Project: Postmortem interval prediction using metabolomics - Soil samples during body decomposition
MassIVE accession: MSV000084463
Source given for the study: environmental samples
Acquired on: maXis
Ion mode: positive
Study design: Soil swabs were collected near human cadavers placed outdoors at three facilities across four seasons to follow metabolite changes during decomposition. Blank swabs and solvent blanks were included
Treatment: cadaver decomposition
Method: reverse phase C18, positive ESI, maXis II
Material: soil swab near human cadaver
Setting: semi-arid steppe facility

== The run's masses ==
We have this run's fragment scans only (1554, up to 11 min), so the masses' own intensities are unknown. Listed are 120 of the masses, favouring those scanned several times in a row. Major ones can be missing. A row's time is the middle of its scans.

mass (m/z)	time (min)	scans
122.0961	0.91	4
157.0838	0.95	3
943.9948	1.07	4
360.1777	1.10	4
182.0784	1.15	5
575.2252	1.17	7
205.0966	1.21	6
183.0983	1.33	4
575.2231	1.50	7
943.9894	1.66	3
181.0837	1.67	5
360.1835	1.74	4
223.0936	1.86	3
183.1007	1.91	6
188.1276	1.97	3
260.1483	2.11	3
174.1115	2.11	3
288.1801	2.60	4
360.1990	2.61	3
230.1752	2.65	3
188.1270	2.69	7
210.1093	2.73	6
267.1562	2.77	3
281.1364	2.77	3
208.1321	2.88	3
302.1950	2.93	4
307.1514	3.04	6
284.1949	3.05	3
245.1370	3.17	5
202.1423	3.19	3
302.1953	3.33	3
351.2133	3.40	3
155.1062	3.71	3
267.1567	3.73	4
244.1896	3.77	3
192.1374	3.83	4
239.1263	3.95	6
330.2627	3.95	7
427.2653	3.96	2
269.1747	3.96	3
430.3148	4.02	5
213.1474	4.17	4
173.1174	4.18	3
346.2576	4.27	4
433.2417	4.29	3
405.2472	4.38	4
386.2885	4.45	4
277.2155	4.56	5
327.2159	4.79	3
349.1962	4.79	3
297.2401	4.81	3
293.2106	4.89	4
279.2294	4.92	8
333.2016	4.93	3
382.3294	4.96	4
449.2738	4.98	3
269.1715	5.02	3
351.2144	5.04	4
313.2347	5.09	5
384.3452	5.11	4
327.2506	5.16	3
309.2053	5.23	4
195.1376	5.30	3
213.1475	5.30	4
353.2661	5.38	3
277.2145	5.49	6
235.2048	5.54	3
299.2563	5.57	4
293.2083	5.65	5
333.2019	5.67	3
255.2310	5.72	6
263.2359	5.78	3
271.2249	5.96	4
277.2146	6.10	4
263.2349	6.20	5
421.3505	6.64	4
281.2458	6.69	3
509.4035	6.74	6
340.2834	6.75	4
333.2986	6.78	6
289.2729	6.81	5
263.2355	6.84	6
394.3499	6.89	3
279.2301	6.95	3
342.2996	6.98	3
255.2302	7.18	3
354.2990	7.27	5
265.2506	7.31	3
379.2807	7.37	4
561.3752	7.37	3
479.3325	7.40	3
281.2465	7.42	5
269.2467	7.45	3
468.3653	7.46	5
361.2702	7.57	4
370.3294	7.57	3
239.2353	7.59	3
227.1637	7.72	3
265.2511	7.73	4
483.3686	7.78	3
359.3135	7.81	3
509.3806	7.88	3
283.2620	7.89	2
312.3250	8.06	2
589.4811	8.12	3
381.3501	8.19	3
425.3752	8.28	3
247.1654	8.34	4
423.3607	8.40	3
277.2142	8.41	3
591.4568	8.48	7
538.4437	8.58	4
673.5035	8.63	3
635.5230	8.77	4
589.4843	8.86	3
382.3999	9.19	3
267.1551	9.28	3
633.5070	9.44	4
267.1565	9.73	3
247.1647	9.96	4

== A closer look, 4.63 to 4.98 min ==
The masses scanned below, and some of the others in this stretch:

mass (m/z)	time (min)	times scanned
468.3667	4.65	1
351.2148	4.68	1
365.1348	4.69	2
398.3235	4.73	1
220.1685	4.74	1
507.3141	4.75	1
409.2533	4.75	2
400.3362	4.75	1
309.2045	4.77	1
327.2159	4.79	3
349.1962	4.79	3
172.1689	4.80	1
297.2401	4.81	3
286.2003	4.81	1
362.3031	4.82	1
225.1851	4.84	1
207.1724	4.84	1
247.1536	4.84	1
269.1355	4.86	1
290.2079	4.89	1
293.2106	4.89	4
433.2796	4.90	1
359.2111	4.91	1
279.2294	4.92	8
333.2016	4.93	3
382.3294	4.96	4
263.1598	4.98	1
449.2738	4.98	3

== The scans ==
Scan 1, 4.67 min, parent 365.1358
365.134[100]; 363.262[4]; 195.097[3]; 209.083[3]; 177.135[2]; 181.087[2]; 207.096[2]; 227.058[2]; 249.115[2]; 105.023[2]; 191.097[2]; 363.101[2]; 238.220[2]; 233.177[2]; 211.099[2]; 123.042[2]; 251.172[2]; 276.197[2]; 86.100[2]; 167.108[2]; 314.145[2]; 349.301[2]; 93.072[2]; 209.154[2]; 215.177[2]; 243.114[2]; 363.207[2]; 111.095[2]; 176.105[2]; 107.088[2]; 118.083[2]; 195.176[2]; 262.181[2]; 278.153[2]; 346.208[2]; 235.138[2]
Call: Best ion formula, uncertain: C20H22NaO5+. This ion alone may not settle the call.

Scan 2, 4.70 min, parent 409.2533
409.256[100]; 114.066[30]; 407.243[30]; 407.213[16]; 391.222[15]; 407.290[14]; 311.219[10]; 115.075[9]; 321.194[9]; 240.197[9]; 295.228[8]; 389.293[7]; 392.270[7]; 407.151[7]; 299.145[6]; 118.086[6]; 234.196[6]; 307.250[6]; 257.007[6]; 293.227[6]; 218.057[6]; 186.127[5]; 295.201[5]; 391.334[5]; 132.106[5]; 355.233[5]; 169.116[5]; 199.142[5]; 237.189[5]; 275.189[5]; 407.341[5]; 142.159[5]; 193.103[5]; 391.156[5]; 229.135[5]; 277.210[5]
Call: Mass differences fit C5H8O4 to 277.210. Low-mass fragments fit 142.159 C9H20N+, 118.086 C5H12NO2+. No confident formula. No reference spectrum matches.

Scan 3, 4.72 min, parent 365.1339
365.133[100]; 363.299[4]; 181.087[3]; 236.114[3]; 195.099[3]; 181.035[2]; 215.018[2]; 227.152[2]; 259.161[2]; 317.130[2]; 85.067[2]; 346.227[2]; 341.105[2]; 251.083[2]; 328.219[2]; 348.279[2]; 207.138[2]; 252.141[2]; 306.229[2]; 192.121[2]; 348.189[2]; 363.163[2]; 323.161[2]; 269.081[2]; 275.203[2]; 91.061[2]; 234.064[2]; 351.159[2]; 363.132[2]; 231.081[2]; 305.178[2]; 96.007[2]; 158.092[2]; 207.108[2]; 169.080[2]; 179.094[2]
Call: Best ion formula, uncertain: C20H22NaO5+. This ion alone may not settle the call.

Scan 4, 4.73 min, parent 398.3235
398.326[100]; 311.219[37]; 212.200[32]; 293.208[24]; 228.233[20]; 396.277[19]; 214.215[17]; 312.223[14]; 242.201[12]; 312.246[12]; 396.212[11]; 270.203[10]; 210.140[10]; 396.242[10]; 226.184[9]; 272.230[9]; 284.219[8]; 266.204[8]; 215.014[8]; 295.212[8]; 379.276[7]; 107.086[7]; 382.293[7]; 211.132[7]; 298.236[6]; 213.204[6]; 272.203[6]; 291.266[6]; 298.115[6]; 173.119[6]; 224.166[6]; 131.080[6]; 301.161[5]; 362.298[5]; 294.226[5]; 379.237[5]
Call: Low-mass fragments fit 131.080 C5H11N2O2+, 107.086 C8H11+. Formula candidates: C23H44NO4+, score 0.41. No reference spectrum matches.

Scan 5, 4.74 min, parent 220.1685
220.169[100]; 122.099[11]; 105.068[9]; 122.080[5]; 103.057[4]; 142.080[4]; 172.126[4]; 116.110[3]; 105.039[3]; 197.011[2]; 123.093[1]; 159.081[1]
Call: The ion is C14H22NO+.

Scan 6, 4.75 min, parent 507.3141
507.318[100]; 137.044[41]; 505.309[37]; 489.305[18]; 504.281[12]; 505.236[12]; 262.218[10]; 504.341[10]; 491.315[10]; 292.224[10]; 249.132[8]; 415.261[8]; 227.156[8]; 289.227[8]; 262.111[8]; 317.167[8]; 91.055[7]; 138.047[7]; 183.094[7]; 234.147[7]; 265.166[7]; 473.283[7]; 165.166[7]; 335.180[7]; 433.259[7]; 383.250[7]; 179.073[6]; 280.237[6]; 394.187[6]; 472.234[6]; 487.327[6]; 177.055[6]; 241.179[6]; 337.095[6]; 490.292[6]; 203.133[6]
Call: Mass differences fit NH3 to 490.292, H2O to 489.305. No confident formula. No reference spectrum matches.

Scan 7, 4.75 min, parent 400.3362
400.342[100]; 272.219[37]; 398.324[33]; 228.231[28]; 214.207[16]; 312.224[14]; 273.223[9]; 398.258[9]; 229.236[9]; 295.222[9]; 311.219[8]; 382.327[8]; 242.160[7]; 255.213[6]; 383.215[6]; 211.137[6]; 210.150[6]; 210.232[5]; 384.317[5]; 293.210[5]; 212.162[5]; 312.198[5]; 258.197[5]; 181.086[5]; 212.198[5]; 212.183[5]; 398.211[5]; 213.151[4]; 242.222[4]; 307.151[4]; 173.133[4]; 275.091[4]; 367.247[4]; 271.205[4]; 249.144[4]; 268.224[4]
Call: Mass differences fit H2O to 382.327. Formula candidates: C23H46NO4+, score 0.53. If right, neutral C23H45NO4, [M+H]+. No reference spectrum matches.

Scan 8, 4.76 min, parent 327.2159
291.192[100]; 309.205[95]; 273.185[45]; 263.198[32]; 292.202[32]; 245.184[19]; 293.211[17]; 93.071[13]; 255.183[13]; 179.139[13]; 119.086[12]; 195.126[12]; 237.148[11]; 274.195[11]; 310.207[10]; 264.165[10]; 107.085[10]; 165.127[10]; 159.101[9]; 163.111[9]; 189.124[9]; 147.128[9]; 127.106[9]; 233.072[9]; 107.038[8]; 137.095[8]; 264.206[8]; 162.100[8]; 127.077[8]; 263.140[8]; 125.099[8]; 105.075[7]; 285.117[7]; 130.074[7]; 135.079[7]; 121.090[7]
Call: Mass differences fit H2O to 309.205, 3 H2O to 273.185, CH2O2 + H2O to 263.198. Ion C18H31O5+, likely [M+H]+ of C18H30O5; structure open.
Chance of each structure for C18H30O5 [M+H]+:
4% CCC1OC1CC1OC1CC1OC1CCCCCCCC(=O)O
3% 16-E1c-PhytoP, CCC(O)C=CC1C(O)CC(=O)C1CCCCCCCC(=O)O
3% 9-epi-9-E1t-PhytoP, CCC1C(O)CC(=O)C1C=CC(O)CCCCCCCC(=O)O
90% something else

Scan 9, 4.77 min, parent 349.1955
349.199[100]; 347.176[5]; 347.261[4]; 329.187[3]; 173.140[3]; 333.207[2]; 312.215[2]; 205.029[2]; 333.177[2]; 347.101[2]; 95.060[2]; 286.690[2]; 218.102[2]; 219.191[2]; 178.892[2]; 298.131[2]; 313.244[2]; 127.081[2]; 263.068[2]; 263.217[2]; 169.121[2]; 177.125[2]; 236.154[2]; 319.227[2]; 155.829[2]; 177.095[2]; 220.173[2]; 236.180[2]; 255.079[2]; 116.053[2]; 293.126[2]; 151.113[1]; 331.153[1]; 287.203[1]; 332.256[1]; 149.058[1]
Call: Comes out with scan 8, and together they fit one molecule, C18H30O5, as [M+H]+ there and [M+Na]+ here. That would make the ion C18H30NaO5+.

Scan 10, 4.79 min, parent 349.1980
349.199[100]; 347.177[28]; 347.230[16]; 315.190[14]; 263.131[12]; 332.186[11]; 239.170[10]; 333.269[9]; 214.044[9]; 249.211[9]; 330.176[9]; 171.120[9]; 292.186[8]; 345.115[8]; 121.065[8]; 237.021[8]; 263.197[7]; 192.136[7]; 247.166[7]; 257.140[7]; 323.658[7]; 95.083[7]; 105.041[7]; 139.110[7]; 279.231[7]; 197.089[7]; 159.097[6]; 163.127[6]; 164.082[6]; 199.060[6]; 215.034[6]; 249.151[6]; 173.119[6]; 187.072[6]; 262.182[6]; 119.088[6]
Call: Comes out with scan 8, and together they fit one molecule, C18H30O5, as [M+H]+ there and [M+Na]+ here. The ion is then C18H30NaO5+.

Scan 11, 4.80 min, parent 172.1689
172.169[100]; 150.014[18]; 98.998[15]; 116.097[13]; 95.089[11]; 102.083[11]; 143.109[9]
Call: Best ion formula, uncertain: C10H22NO+.

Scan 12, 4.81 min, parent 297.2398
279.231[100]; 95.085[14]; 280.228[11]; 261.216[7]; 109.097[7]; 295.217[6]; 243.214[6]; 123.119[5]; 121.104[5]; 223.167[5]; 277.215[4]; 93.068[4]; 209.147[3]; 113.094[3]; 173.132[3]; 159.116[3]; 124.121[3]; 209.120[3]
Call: Ion C18H33O3+, likely [M+H]+ of C18H32O3; structure open.

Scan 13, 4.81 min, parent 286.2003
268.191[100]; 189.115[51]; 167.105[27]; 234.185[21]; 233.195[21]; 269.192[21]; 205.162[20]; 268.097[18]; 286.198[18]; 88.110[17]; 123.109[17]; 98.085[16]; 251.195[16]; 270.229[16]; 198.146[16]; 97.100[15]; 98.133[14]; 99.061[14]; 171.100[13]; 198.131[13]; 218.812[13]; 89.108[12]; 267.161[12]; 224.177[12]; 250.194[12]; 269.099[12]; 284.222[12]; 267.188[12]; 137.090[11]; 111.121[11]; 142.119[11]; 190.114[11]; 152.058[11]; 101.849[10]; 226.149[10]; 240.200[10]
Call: Mass differences fit H2O to 268.191. Best ion formula, uncertain: C15H28NO4+. Much of the strong signal is not assigned to this ion.

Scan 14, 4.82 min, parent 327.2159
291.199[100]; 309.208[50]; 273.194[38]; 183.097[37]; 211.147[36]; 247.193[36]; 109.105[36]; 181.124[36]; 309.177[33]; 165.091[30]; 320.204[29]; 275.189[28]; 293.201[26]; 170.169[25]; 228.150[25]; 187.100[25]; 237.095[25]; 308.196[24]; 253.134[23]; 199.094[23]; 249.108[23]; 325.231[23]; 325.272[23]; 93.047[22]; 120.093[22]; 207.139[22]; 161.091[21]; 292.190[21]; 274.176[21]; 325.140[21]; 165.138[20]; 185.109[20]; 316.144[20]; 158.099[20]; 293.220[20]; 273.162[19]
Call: Mass differences fit H2O to 309.208. Best ion formula, uncertain: C18H31O5+. This scan alone may not settle the call. Much of the strong signal is not assigned to this ion.

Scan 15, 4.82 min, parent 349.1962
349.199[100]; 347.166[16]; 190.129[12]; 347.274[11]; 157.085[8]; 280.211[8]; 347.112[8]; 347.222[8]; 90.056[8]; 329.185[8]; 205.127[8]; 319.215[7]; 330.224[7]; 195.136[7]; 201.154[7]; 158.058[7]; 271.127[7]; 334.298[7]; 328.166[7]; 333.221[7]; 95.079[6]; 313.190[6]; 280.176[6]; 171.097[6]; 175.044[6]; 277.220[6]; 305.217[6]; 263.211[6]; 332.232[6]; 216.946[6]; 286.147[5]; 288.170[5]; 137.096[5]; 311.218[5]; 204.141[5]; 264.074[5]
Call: Comes out with scan 8, and together they fit one molecule, C18H30O5, as [M+H]+ there and [M+Na]+ here. The ion is then C18H30NaO5+.

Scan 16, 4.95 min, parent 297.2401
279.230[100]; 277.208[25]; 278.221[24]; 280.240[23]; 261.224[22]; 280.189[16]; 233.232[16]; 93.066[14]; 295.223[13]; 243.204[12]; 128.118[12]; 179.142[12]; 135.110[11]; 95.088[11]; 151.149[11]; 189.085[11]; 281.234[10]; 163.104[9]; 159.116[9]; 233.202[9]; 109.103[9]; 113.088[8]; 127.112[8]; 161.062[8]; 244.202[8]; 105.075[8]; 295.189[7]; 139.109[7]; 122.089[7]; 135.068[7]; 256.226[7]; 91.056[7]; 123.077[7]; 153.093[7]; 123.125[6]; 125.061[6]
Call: Mass differences fit H2O to 279.230. Best ion formula, uncertain: C18H33O3+.

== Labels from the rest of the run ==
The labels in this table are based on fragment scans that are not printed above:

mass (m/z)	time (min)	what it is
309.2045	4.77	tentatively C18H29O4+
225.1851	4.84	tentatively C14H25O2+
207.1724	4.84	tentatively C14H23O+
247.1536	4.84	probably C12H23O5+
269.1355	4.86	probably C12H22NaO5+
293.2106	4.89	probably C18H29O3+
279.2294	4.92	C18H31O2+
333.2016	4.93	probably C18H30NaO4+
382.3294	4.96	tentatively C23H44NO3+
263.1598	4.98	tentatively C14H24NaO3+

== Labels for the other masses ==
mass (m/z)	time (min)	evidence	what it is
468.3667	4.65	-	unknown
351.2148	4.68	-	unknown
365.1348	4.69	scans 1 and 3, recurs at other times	tentatively C20H22NaO5+ (perhaps background, or a peak's tail)
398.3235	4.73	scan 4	unknown
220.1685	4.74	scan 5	probably C14H22NO+
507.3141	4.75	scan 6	unknown
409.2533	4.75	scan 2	unknown
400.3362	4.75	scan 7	unknown
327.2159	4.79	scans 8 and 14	probably C18H30O5 [M+H]+
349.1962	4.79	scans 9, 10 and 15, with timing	probably [M+Na]+ of the molecule that gives 327.2159 (C18H30O5)
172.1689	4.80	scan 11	tentatively C10H22NO+
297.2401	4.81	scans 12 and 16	probably C18H32O3 [M+H]+
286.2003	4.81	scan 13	tentatively C15H28NO4+ (the spectrum may be mixed)
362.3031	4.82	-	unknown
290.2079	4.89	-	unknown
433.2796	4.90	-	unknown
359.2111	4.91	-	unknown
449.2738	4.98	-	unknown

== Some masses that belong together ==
- At 4.79 min, 2 masses probably come from one molecule, C18H30O5: 327.2159 [M+H]+ and 349.1962 [M+Na]+.